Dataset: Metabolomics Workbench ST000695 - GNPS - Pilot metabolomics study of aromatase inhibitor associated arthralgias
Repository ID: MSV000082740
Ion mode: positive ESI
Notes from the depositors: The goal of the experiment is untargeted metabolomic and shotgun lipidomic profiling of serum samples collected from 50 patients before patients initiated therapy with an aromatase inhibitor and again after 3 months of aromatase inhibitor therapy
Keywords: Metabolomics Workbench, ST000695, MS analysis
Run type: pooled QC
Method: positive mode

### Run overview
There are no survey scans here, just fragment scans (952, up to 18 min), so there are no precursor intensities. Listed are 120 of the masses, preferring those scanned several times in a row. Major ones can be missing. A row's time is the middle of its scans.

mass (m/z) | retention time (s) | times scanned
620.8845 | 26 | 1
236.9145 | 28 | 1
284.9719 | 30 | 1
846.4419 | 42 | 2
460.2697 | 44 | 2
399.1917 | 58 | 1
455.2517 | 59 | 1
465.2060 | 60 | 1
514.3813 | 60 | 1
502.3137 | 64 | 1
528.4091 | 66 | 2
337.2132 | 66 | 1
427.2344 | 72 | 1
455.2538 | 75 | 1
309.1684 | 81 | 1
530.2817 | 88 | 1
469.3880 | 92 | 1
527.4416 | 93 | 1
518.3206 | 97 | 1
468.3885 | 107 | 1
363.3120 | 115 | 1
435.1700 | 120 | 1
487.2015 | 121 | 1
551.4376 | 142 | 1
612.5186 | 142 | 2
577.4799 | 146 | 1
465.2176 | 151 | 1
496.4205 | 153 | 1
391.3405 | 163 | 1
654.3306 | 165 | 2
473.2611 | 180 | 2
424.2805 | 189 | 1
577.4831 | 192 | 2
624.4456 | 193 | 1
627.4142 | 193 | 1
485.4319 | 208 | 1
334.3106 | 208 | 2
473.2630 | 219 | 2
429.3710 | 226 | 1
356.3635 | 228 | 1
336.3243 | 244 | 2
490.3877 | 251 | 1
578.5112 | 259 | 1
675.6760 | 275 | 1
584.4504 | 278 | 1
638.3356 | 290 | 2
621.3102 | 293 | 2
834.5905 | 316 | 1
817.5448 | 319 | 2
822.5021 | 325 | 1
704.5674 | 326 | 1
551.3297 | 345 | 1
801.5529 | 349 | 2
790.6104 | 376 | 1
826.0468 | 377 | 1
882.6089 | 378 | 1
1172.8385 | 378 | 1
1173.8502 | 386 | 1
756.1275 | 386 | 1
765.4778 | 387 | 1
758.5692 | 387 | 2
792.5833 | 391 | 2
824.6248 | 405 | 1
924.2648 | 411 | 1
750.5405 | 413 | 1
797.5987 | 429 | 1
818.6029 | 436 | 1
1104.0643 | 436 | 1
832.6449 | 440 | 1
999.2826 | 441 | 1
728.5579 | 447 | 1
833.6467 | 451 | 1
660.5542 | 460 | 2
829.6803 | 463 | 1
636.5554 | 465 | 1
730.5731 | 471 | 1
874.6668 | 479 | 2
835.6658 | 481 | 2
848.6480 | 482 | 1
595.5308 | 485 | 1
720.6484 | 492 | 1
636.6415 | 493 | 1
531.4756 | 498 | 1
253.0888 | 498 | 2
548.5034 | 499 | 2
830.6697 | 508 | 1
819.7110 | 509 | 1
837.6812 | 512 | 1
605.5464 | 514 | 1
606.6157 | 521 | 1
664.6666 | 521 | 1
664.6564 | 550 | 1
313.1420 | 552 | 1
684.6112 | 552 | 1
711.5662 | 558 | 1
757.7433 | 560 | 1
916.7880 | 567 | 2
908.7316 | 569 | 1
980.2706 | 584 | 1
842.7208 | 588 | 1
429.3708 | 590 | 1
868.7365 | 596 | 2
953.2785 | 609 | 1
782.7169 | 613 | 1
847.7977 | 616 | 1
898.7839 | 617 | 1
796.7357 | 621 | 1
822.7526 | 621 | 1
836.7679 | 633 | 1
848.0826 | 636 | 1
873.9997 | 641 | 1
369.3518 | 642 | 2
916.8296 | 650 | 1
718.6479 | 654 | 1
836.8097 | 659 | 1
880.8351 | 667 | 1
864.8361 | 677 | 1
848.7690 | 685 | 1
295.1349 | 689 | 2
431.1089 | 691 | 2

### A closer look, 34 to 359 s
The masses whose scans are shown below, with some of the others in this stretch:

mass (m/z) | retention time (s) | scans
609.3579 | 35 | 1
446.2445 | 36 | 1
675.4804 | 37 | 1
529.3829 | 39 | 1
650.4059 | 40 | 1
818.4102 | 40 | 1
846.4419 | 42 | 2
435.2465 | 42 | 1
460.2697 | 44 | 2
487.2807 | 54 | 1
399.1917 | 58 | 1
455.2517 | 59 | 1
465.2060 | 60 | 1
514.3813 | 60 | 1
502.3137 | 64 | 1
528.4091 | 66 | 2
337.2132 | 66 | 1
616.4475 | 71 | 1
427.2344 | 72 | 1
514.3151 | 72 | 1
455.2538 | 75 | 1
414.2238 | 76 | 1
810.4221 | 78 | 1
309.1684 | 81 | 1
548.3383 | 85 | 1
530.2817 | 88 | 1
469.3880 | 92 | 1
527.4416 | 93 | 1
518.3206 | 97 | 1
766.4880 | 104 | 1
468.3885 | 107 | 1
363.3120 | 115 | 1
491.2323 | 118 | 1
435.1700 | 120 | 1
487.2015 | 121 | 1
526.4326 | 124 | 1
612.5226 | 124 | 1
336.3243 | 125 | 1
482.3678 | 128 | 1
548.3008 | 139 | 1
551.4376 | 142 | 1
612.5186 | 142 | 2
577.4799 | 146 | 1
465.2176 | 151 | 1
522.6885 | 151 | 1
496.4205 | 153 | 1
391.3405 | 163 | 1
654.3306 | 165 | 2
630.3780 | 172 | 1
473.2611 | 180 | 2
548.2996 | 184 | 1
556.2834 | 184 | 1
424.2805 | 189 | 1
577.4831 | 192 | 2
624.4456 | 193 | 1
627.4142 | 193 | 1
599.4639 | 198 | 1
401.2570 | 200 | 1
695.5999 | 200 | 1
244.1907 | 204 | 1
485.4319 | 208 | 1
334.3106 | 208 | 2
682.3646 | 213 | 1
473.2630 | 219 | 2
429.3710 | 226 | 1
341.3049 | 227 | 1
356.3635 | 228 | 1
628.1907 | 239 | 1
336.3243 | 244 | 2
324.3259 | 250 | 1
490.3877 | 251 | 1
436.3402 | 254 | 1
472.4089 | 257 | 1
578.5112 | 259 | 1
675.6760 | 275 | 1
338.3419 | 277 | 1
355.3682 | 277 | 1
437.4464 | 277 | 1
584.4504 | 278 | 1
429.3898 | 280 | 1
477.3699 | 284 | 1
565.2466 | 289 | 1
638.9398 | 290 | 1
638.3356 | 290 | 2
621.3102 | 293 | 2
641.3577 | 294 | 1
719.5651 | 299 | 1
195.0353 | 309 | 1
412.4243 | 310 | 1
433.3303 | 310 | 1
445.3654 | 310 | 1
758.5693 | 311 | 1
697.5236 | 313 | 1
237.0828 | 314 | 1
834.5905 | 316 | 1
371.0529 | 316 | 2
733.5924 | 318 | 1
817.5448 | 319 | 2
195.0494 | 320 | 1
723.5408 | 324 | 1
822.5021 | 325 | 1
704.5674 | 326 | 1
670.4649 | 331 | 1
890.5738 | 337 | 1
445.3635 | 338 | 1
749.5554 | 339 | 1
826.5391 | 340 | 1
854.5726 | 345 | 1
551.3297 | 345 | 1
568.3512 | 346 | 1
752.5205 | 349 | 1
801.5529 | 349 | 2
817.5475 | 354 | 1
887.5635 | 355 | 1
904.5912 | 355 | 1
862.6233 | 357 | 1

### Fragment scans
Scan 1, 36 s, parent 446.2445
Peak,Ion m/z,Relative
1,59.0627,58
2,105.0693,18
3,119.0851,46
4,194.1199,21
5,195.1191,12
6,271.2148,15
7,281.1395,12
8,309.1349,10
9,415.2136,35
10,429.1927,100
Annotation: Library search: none. No confident formula. Low-mass fragments fit 119.0851 C9H11+, 105.0693 C8H9+.

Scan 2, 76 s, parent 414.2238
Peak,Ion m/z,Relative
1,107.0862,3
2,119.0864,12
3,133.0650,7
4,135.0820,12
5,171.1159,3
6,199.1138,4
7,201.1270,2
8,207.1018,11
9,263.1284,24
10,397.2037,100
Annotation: C24H32NO5+; most likely C24H28O5 as [M+NH4]+. No structure assigned.
Peak formulas, by exact mass:
  397.2037 C24H29O5+
  263.1284 C15H19O4+
  207.1018 C12H15O3+
  133.0650 C9H9O+
  119.0864 C9H11+

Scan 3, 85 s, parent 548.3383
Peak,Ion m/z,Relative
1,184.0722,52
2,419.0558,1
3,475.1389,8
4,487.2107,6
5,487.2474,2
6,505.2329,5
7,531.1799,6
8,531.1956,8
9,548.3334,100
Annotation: Best ion formula, uncertain: C27H51NO8P+.

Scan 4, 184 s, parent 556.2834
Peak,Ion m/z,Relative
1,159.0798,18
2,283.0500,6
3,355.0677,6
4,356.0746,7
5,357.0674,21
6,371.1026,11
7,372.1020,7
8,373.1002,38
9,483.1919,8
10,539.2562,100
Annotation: Formula only (level 4): C24H43N3O10, [M+Na]+.
Peak formulas, by exact mass:
  539.2562 C24H40N2NaO10+
  373.1002 C13H20NNaO10+•
  372.1020 C12H19N3NaO9+
  357.0674 C12H16NNaO10+•
  159.0798 C11H11O+

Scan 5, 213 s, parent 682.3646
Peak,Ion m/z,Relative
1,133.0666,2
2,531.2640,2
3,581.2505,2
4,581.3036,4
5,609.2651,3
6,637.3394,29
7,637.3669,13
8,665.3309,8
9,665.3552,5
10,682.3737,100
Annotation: Level 4: C39H45F2N7O2 | [M+H]+.
Peak formulas, by exact mass:
  682.3737 precursor
  637.3669 C38H46FN6O2+
  581.3036 C34H38FN6O2+
  581.2505 C33H31F2N6O2+
  133.0666 C6H10FO2+

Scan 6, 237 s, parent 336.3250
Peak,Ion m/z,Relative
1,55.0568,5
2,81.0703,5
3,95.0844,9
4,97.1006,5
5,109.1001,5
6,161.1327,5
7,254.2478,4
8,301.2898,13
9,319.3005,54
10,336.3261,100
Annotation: Ion formula C22H42NO+; adduct and structure open.
Peak formulas, by exact mass:
  336.3261 precursor
  319.3005 C22H39O+
  301.2898 C22H37+
  254.2478 C16H32NO+
  161.1327 C12H17+
  97.1006 C7H13+
  81.0703 C6H9+

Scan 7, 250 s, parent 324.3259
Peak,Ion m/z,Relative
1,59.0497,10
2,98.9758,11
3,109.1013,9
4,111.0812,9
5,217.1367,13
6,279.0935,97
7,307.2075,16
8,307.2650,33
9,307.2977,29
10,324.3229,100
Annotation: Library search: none. No confident formula. Low-mass fragments fit 111.0812 C7H11O+, 109.1013 C8H13+, 59.0497 C3H7O+.

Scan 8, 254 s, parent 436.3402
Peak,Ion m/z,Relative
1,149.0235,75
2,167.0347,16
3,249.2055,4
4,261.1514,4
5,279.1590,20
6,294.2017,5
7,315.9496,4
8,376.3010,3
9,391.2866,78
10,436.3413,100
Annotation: C26H46NO4+; most likely C26H42O4 as [M+NH4]+. No structure assigned.
Peak formulas, by exact mass:
  436.3413 precursor
  391.2866 C24H39O4+
  279.1590 C16H23O4+
  249.2055 C13H29O4+
  167.0347 C8H7O4+
  149.0235 C8H5O3+

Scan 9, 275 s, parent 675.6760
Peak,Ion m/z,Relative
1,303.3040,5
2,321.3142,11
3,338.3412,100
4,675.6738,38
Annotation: Ion formula C44H87N2O2+; adduct and structure open.
Peak formulas, by exact mass:
  675.6738 precursor
  338.3412 C22H44NO+
  321.3142 C22H41O+
  303.3040 C22H39+

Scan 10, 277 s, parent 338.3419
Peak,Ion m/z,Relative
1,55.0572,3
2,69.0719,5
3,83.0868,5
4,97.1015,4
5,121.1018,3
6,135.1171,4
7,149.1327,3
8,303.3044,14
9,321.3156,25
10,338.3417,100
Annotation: Ion formula C22H44NO+; adduct and structure open. Class: Fatty Acyls.
Peak formulas, by exact mass:
  338.3417 precursor
  321.3156 C22H41O+
  303.3044 C22H39+
  149.1327 C11H17+
  135.1171 C10H15+
  121.1018 C9H13+
  97.1015 C7H13+

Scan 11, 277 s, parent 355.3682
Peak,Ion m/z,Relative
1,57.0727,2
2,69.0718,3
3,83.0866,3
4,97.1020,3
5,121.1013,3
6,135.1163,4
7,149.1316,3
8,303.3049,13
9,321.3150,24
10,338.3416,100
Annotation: Best ion formula, uncertain: C22H47N2O+.
Peak formulas, by exact mass:
  338.3416 C22H44NO+

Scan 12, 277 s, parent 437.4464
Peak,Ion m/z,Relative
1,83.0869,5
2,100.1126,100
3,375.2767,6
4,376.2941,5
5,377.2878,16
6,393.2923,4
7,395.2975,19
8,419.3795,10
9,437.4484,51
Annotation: C28H57N2O+; most likely C28H56N2O as [M+H]+. No structure assigned.
Peak formulas, by exact mass:
  437.4484 precursor
  100.1126 C6H14N+

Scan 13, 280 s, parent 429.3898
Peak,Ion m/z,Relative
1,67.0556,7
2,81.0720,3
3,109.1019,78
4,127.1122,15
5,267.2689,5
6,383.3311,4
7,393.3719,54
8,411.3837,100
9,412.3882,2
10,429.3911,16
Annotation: C26H53O4+; most likely C26H52O4 as [M+H]+. No structure assigned. Class: Fatty Acyls.
Peak formulas, by exact mass:
  429.3911 precursor
  411.3837 C26H51O3+
  393.3719 C26H49O2+
  267.2689 C18H35O+
  127.1122 C8H15O+
  109.1019 C8H13+

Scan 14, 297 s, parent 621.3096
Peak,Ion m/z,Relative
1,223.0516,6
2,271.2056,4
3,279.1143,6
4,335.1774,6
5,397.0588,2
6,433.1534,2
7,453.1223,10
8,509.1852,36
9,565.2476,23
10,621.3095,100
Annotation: C33H51O7P2+; most likely C33H50O7P2 as [M+H]+. No structure assigned. Class: Benzene and substituted derivatives.
Peak formulas, by exact mass:
  621.3095 precursor
  565.2476 C29H43O7P2+
  509.1852 C25H35O7P2+
  453.1223 C21H27O7P2+
  433.1534 C19H31O7P2+
  397.0588 C17H19O7P2+
  335.1774 C19H28O3P+
  271.2056 C19H27O+
  223.0516 C11H12O3P+

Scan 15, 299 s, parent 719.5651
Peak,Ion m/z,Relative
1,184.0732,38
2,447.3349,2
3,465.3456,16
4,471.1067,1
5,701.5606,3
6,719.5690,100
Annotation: C39H80N2O7P+; most likely C39H79N2O7P as [M+H]+. No structure assigned.
Peak formulas, by exact mass:
  719.5690 precursor
  701.5606 C39H78N2O6P+
  465.3456 C23H50N2O5P+
  184.0732 C5H15NO4P+

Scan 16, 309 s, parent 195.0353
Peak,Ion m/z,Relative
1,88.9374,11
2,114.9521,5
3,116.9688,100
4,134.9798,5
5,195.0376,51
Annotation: Likely inorganic or metal-containing ion.

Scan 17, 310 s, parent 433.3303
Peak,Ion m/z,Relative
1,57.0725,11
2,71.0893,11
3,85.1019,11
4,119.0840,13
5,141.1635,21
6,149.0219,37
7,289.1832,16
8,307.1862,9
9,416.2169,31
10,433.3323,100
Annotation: Ion formula C27H45O4+; adduct and structure open. A better scan would help confirm this.

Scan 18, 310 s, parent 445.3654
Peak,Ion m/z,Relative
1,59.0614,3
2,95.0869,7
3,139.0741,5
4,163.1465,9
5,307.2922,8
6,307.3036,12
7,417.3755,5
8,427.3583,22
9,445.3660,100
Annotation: Ion formula C29H49O3+; adduct and structure open. A better scan would help confirm this.

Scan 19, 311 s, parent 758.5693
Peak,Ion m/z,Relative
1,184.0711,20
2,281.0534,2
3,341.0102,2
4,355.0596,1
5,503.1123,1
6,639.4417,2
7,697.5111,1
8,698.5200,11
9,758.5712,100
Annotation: Ion formula C42H81NO8P+; adduct and structure open. A better scan would help confirm this.

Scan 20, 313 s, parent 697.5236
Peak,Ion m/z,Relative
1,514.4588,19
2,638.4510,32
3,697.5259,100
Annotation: [M+Na]+ of SM 32:1;O2, C37H75N2O6P.
Peak formulas, by exact mass:
  697.5259 precursor
  638.4510 C34H66NNaO6P+
  514.4588 C32H61NNaO2+

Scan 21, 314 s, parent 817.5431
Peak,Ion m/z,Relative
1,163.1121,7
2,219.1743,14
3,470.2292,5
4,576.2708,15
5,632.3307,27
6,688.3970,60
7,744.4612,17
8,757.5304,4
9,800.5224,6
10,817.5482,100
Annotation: Best ion formula, uncertain: C48H73N4O7+. A better scan would help confirm this.
Peak formulas, by exact mass:
  817.5482 precursor
  800.5224 C48H70N3O7+
  757.5304 C46H69N4O5+
  744.4612 C44H62N3O7+
  688.3970 C40H54N3O7+
  632.3307 C36H46N3O7+
  576.2708 C32H38N3O7+
  470.2292 C25H32N3O6+
  219.1743 C15H23O+
  163.1121 C11H15O+

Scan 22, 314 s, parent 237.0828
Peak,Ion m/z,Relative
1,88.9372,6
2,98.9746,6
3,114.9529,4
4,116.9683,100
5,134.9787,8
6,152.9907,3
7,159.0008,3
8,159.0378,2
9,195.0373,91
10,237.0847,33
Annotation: Likely inorganic or metal-containing ion.

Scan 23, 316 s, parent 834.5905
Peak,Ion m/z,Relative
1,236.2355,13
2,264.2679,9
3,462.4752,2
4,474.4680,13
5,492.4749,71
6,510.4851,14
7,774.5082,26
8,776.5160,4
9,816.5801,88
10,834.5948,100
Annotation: Tentatively the lipid Hex2Cer 32:1;O2 (C44H83NO13, [M+H]+).

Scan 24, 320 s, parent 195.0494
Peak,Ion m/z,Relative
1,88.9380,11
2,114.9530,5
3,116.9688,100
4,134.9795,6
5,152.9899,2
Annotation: Likely inorganic or metal-containing ion.

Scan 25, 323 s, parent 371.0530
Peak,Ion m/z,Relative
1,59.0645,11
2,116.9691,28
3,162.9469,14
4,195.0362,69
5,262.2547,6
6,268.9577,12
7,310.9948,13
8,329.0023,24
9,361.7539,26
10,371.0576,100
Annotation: Likely metal adduct ion. A better scan would help confirm this.

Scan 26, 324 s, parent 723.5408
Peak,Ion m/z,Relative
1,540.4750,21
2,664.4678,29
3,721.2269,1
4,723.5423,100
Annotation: Tentatively the lipid SM 34:2;O2 (C39H77N2O6P, [M+Na]+).
Peak formulas, by exact mass:
  723.5423 precursor
  664.4678 C36H68NNaO6P+

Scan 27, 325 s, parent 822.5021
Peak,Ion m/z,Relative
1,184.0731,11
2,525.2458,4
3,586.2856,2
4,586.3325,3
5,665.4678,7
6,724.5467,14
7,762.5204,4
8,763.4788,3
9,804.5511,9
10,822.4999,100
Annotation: Lipid: PC 40:12 (C48H72NO8P, [M+H]+).
Peak formulas, by exact mass:
  822.4999 precursor
  665.4678 C42H66O4P+
  586.3325 C33H49NO6P+
  184.0731 C5H15NO4P+

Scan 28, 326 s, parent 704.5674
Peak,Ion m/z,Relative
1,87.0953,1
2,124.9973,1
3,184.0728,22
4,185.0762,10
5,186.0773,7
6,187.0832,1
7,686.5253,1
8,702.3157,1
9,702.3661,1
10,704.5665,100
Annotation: Best ion formula, uncertain: C38H79N3O6P+. This ion alone may not settle the call.

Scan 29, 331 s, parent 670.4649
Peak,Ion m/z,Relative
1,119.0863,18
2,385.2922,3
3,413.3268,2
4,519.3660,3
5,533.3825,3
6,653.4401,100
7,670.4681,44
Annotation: C40H64NO7+; most likely C40H60O7 as [M+NH4]+. No structure assigned.
Peak formulas, by exact mass:
  670.4681 precursor
  653.4401 C40H61O7+
  119.0863 C9H11+

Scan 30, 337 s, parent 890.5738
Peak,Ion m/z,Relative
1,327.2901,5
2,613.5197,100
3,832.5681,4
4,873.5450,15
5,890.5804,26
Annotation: phosphatidylinositol; PI 37:4; C46H81O13P; [M+NH4]+.
Peak formulas, by exact mass:
  890.5804 precursor
  873.5450 C46H82O13P+
  613.5197 C40H69O4+
  327.2901 C20H39O3+

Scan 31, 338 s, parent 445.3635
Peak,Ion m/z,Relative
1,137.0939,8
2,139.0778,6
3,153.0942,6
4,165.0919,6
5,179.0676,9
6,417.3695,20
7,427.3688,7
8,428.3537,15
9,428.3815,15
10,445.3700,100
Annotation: Best ion formula, uncertain: C29H49O3+. A better scan would help confirm this.

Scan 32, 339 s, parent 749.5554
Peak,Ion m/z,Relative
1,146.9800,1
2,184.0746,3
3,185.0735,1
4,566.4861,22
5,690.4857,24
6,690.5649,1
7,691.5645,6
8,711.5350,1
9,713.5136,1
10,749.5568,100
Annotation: C41H79N2NaO6P+; most likely C41H79N2O6P as [M+Na]+. No structure assigned. Class: Sphingolipids.
Peak formulas, by exact mass:
  749.5568 precursor
  690.4857 C38H70NNaO6P+

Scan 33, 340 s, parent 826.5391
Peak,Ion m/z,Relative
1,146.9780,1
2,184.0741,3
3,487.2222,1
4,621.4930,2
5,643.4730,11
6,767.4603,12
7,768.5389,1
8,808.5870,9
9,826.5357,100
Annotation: C46H78NNaO8P+; most likely C46H78NO8P as [M+Na]+. No structure assigned. Class: Glycerophospholipids.
Peak formulas, by exact mass:
  826.5357 precursor
  767.4603 C43H69NaO8P+

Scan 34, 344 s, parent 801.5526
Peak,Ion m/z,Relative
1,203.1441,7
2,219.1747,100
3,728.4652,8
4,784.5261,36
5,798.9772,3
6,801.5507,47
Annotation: [M+NH4]+ of C48H69N3O6; best candidate, uncertain: Irganox 3114, CC(C)(C)c1cc(Cn2c(=O)n(Cc3cc(C(C)(C)C)c(O)c(C(C)(C)C)c3)c(=O)n(Cc3cc(C(C)(C)C)c(O)c(C(C)(C)C)c3)c2=O)cc(C(C)(C)C)c1O. Class: Benzene and substituted derivatives.
Structure candidates for C48H69N3O6 [M+NH4]+, most likely first:
  Irganox 3114, CC(C)(C)c1cc(Cn2c(=O)n(Cc3cc(C(C)(C)C)c(O)c(C(C)(C)C)c3)c(=O)n(Cc3cc(C(C)(C)C)c(O)c(C(C)(C)C)c3)c2=O)cc(C(C)(C)C)c1O (0.66)
  none of these (0.34)
Peak formulas, by exact mass:
  801.5507 precursor
  784.5261 C48H70N3O6+
  728.4652 C44H62N3O6+
  219.1747 C15H23O+
  203.1441 C14H19O+

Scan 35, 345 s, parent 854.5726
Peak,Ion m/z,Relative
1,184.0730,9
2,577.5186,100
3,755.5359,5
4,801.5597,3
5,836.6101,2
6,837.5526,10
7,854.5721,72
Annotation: [M+NH4]+ of PI 34:1, C43H81O13P (rule-based lipid annotation). Sum composition; the individual chains are not resolved.
Peak formulas, by exact mass:
  854.5721 precursor
  837.5526 C43H82O13P+
  577.5186 C37H69O4+

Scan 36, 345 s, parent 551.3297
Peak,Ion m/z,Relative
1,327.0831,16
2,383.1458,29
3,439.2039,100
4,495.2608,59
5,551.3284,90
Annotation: Best ion formula, uncertain: C34H48O4P+. This ion alone may not settle the call.

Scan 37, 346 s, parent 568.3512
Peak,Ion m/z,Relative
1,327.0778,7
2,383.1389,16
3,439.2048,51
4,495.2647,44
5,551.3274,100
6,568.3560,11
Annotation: C34H51NO4P+; most likely C34H47O4P as [M+NH4]+. No structure assigned.
Structure candidates for C34H47O4P [M+NH4]+, most likely first:
  bis(2,4-ditert-butylphenyl) phenyl phosphate, CC(C)(C)c1ccc(OP(=O)(Oc2ccccc2)Oc2ccc(C(C)(C)C)cc2C(C)(C)C)c(C(C)(C)C)c1 (0.22)
  CC(C)(C)c1ccc(OP(=O)(Oc2ccc(C(C)(C)C)cc2)Oc2ccc(C(C)(C)C)cc2C(C)(C)C)cc1 (in silico) (0.12)
  none of these (0.66)
Peak formulas, by exact mass:
  568.3560 precursor
  551.3274 C34H48O4P+
  495.2647 C30H40O4P+
  439.2048 C26H32O4P+
  383.1389 C22H24O4P+
  327.0778 C18H16O4P+

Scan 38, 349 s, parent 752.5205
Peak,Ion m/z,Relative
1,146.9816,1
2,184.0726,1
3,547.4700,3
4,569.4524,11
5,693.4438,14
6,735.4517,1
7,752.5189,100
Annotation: C40H76NNaO8P+; most likely C40H76NO8P as [M+Na]+. No structure assigned. Class: Glycerophospholipids.
Peak formulas, by exact mass:
  752.5189 precursor
  693.4438 C37H67NaO8P+
  146.9816 C2H5NaO4P+

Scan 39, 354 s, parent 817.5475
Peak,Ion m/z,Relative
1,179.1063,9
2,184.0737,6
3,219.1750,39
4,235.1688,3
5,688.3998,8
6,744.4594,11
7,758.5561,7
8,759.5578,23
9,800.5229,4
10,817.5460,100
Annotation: Best ion formula, uncertain: C48H73N4O7+. Class: Benzene and substituted derivatives. A better scan would help confirm this.
Structure candidates for C48H69N3O7 [M+NH4]+, most likely first:
  CC(C)(C)c1cc(Cn2c(=O)n(Cc3cc(C(C)(C)C)c(O)c(C(C)(C)C)c3)c(=O)n(Cc3cc(C(C)(C)C)c(O)c(C(C)(C)CO)c3)c2=O)cc(C(C)(C)C)c1O (in silico) (0.07)
  CC(C)(C)c1cc(Cn2c(=O)n(Cc3cc(C(C)(C)C)c(O)c(C(C)(C)C)c3)c(=O)n(Cc3cc(C(C)(C)C)c(O)c(C(C)(C)C)c3O)c2=O)cc(C(C)(C)C)c1O (in silico) (0.05)
  none of these (0.88)
Peak formulas, by exact mass:
  817.5460 precursor
  800.5229 C48H70N3O7+
  759.5578 C47H73N3O5+•
  744.4594 C44H62N3O7+
  688.3998 C40H54N3O7+
  235.1688 C15H23O2+
  219.1750 C15H23O+
  179.1063 C11H15O2+

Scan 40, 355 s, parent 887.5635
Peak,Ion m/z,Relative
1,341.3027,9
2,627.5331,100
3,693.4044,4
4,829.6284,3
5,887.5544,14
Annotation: Tentatively the lipid PI 38:4 (C47H83O13P, [M+H]+).
Peak formulas, by exact mass:
  627.5331 C41H71O4+

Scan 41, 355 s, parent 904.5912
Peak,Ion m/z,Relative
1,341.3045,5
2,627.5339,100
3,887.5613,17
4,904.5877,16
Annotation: Appears at about the same time as scan 40, and together they fit one molecule, C47H83O13P, as [M+H]+ there and [M+NH4]+ here. So this ion is probably C47H87NO13P+.
Peak formulas, by exact mass:
  904.5877 precursor
  887.5613 C47H84O13P+
  627.5339 C41H71O4+
  341.3045 C21H41O3+

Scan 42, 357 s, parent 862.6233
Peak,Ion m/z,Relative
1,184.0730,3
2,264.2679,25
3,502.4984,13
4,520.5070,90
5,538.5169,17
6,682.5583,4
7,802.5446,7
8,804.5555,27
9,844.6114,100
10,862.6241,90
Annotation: Tentatively the lipid Hex2Cer 34:1;O2 (C46H87NO13, [M+H]+).
Peak formulas, by exact mass:
  862.6241 precursor
  844.6114 C46H86NO12+
  804.5555 C43H80O13+•
  538.5169 C34H68NO3+
  520.5070 C34H66NO2+
  502.4984 C34H64NO+
  264.2679 C18H34N+

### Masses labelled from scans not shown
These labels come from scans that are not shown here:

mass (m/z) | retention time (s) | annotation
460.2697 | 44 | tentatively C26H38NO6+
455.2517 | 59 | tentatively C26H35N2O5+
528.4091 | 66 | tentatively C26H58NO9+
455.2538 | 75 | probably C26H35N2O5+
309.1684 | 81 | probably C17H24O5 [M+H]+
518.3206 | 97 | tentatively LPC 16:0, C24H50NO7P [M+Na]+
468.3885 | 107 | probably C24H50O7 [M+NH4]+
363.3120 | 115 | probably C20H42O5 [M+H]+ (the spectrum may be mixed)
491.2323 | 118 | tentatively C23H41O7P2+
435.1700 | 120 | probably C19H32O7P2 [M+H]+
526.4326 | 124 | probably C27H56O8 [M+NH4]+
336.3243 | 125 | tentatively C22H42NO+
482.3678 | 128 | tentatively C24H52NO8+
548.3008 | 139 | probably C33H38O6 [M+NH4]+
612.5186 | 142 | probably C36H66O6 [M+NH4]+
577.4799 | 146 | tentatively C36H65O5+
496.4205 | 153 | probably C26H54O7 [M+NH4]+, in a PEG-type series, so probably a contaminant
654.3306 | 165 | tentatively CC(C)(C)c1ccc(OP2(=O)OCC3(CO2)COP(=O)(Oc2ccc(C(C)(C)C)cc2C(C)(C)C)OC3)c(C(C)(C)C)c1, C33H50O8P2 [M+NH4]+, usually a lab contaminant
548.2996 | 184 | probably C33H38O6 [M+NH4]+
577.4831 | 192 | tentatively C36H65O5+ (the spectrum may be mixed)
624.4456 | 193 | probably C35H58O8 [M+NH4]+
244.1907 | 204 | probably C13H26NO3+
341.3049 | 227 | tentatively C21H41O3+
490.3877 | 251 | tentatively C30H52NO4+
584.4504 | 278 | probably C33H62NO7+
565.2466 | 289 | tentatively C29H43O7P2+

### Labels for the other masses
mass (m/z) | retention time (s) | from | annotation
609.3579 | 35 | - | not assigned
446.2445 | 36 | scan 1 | not assigned
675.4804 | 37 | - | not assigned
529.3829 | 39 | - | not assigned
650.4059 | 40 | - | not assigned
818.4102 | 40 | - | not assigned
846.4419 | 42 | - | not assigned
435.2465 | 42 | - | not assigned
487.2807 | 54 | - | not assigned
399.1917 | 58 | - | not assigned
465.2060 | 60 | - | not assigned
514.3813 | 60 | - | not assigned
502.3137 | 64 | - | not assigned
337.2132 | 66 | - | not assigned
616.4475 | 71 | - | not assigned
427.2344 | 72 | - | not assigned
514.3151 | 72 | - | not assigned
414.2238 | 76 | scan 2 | probably C24H28O5 [M+NH4]+
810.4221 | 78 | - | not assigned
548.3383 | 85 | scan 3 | tentatively C27H51NO8P+
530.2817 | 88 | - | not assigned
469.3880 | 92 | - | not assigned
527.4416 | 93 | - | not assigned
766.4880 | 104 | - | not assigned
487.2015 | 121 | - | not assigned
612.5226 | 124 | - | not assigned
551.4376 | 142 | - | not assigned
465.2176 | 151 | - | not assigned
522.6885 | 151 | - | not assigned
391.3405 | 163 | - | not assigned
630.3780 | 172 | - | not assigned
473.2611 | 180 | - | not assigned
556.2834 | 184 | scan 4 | probably C24H43N3O10 [M+Na]+
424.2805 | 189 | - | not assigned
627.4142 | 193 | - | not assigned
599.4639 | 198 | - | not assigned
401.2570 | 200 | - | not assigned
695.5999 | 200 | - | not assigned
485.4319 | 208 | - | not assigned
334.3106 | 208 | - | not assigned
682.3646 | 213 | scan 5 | probably C39H45F2N7O2 [M+H]+
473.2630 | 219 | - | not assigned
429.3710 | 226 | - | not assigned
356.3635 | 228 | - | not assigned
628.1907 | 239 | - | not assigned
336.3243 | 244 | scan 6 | C22H42NO+
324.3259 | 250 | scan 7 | not assigned
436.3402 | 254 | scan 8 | probably C26H42O4 [M+NH4]+
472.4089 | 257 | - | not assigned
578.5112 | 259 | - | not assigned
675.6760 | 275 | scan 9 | C44H87N2O2+
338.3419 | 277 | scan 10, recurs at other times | C22H44NO+ (perhaps background, or a peak's tail)
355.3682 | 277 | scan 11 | tentatively C22H47N2O+
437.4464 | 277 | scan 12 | probably C28H56N2O [M+H]+
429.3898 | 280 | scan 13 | probably C26H52O4 [M+H]+
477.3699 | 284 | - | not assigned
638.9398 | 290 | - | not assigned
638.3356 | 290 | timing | probably [M+NH4]+ of the molecule that gives 621.3102 (C33H50O7P2)
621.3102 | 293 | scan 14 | probably C33H50O7P2 [M+H]+
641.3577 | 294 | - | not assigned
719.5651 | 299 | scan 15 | probably C39H79N2O7P [M+H]+
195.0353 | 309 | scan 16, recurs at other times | probably an inorganic or metal-containing ion (perhaps background, or a peak's tail)
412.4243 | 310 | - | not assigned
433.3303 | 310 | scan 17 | probably C27H45O4+
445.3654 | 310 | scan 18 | probably C29H49O3+
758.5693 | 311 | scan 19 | probably C42H81NO8P+
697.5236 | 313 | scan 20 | SM 32:1;O2, C37H75N2O6P [M+Na]+
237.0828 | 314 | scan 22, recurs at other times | probably an inorganic or metal-containing ion (perhaps background, or a peak's tail)
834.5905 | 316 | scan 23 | tentatively Hex2Cer 32:1;O2, C44H83NO13 [M+H]+
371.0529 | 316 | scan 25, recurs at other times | probably a metal adduct ion (perhaps background, or a peak's tail)
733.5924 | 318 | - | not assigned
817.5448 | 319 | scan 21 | tentatively C48H73N4O7+
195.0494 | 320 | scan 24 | probably an inorganic or metal-containing ion
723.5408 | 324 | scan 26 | tentatively SM 34:2;O2, C39H77N2O6P [M+Na]+
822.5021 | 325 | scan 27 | PC 40:12, C48H72NO8P [M+H]+
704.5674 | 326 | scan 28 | tentatively C38H79N3O6P+
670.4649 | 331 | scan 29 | probably C40H60O7 [M+NH4]+
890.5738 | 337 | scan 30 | PI 37:4, C46H81O13P [M+NH4]+
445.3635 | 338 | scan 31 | tentatively C29H49O3+
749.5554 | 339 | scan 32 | probably C41H79N2O6P [M+Na]+
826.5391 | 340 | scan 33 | probably C46H78NO8P [M+Na]+
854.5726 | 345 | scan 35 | PI 34:1, C43H81O13P [M+NH4]+
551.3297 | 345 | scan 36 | tentatively C34H48O4P+
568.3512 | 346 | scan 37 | probably C34H47O4P [M+NH4]+
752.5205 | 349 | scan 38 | probably C40H76NO8P [M+Na]+
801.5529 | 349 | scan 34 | tentatively Irganox 3114, C48H69N3O6 [M+NH4]+, usually a lab contaminant
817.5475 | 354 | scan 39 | tentatively C48H73N4O7+
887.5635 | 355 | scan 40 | tentatively PI 38:4, C47H83O13P [M+H]+
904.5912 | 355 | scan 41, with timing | probably [M+NH4]+ of the molecule that gives 887.5635 (tentatively PI 38:4)
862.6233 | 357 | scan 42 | tentatively Hex2Cer 34:1;O2, C46H87NO13 [M+H]+

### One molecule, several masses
- At 293 s, 2 masses probably come from one molecule, C33H50O7P2: 621.3102 [M+H]+ and 638.3356 [M+NH4]+.
- At 355 s, 2 masses probably come from one molecule, tentatively PI 38:4 (C47H83O13P): 887.5635 [M+H]+ and 904.5912 [M+NH4]+.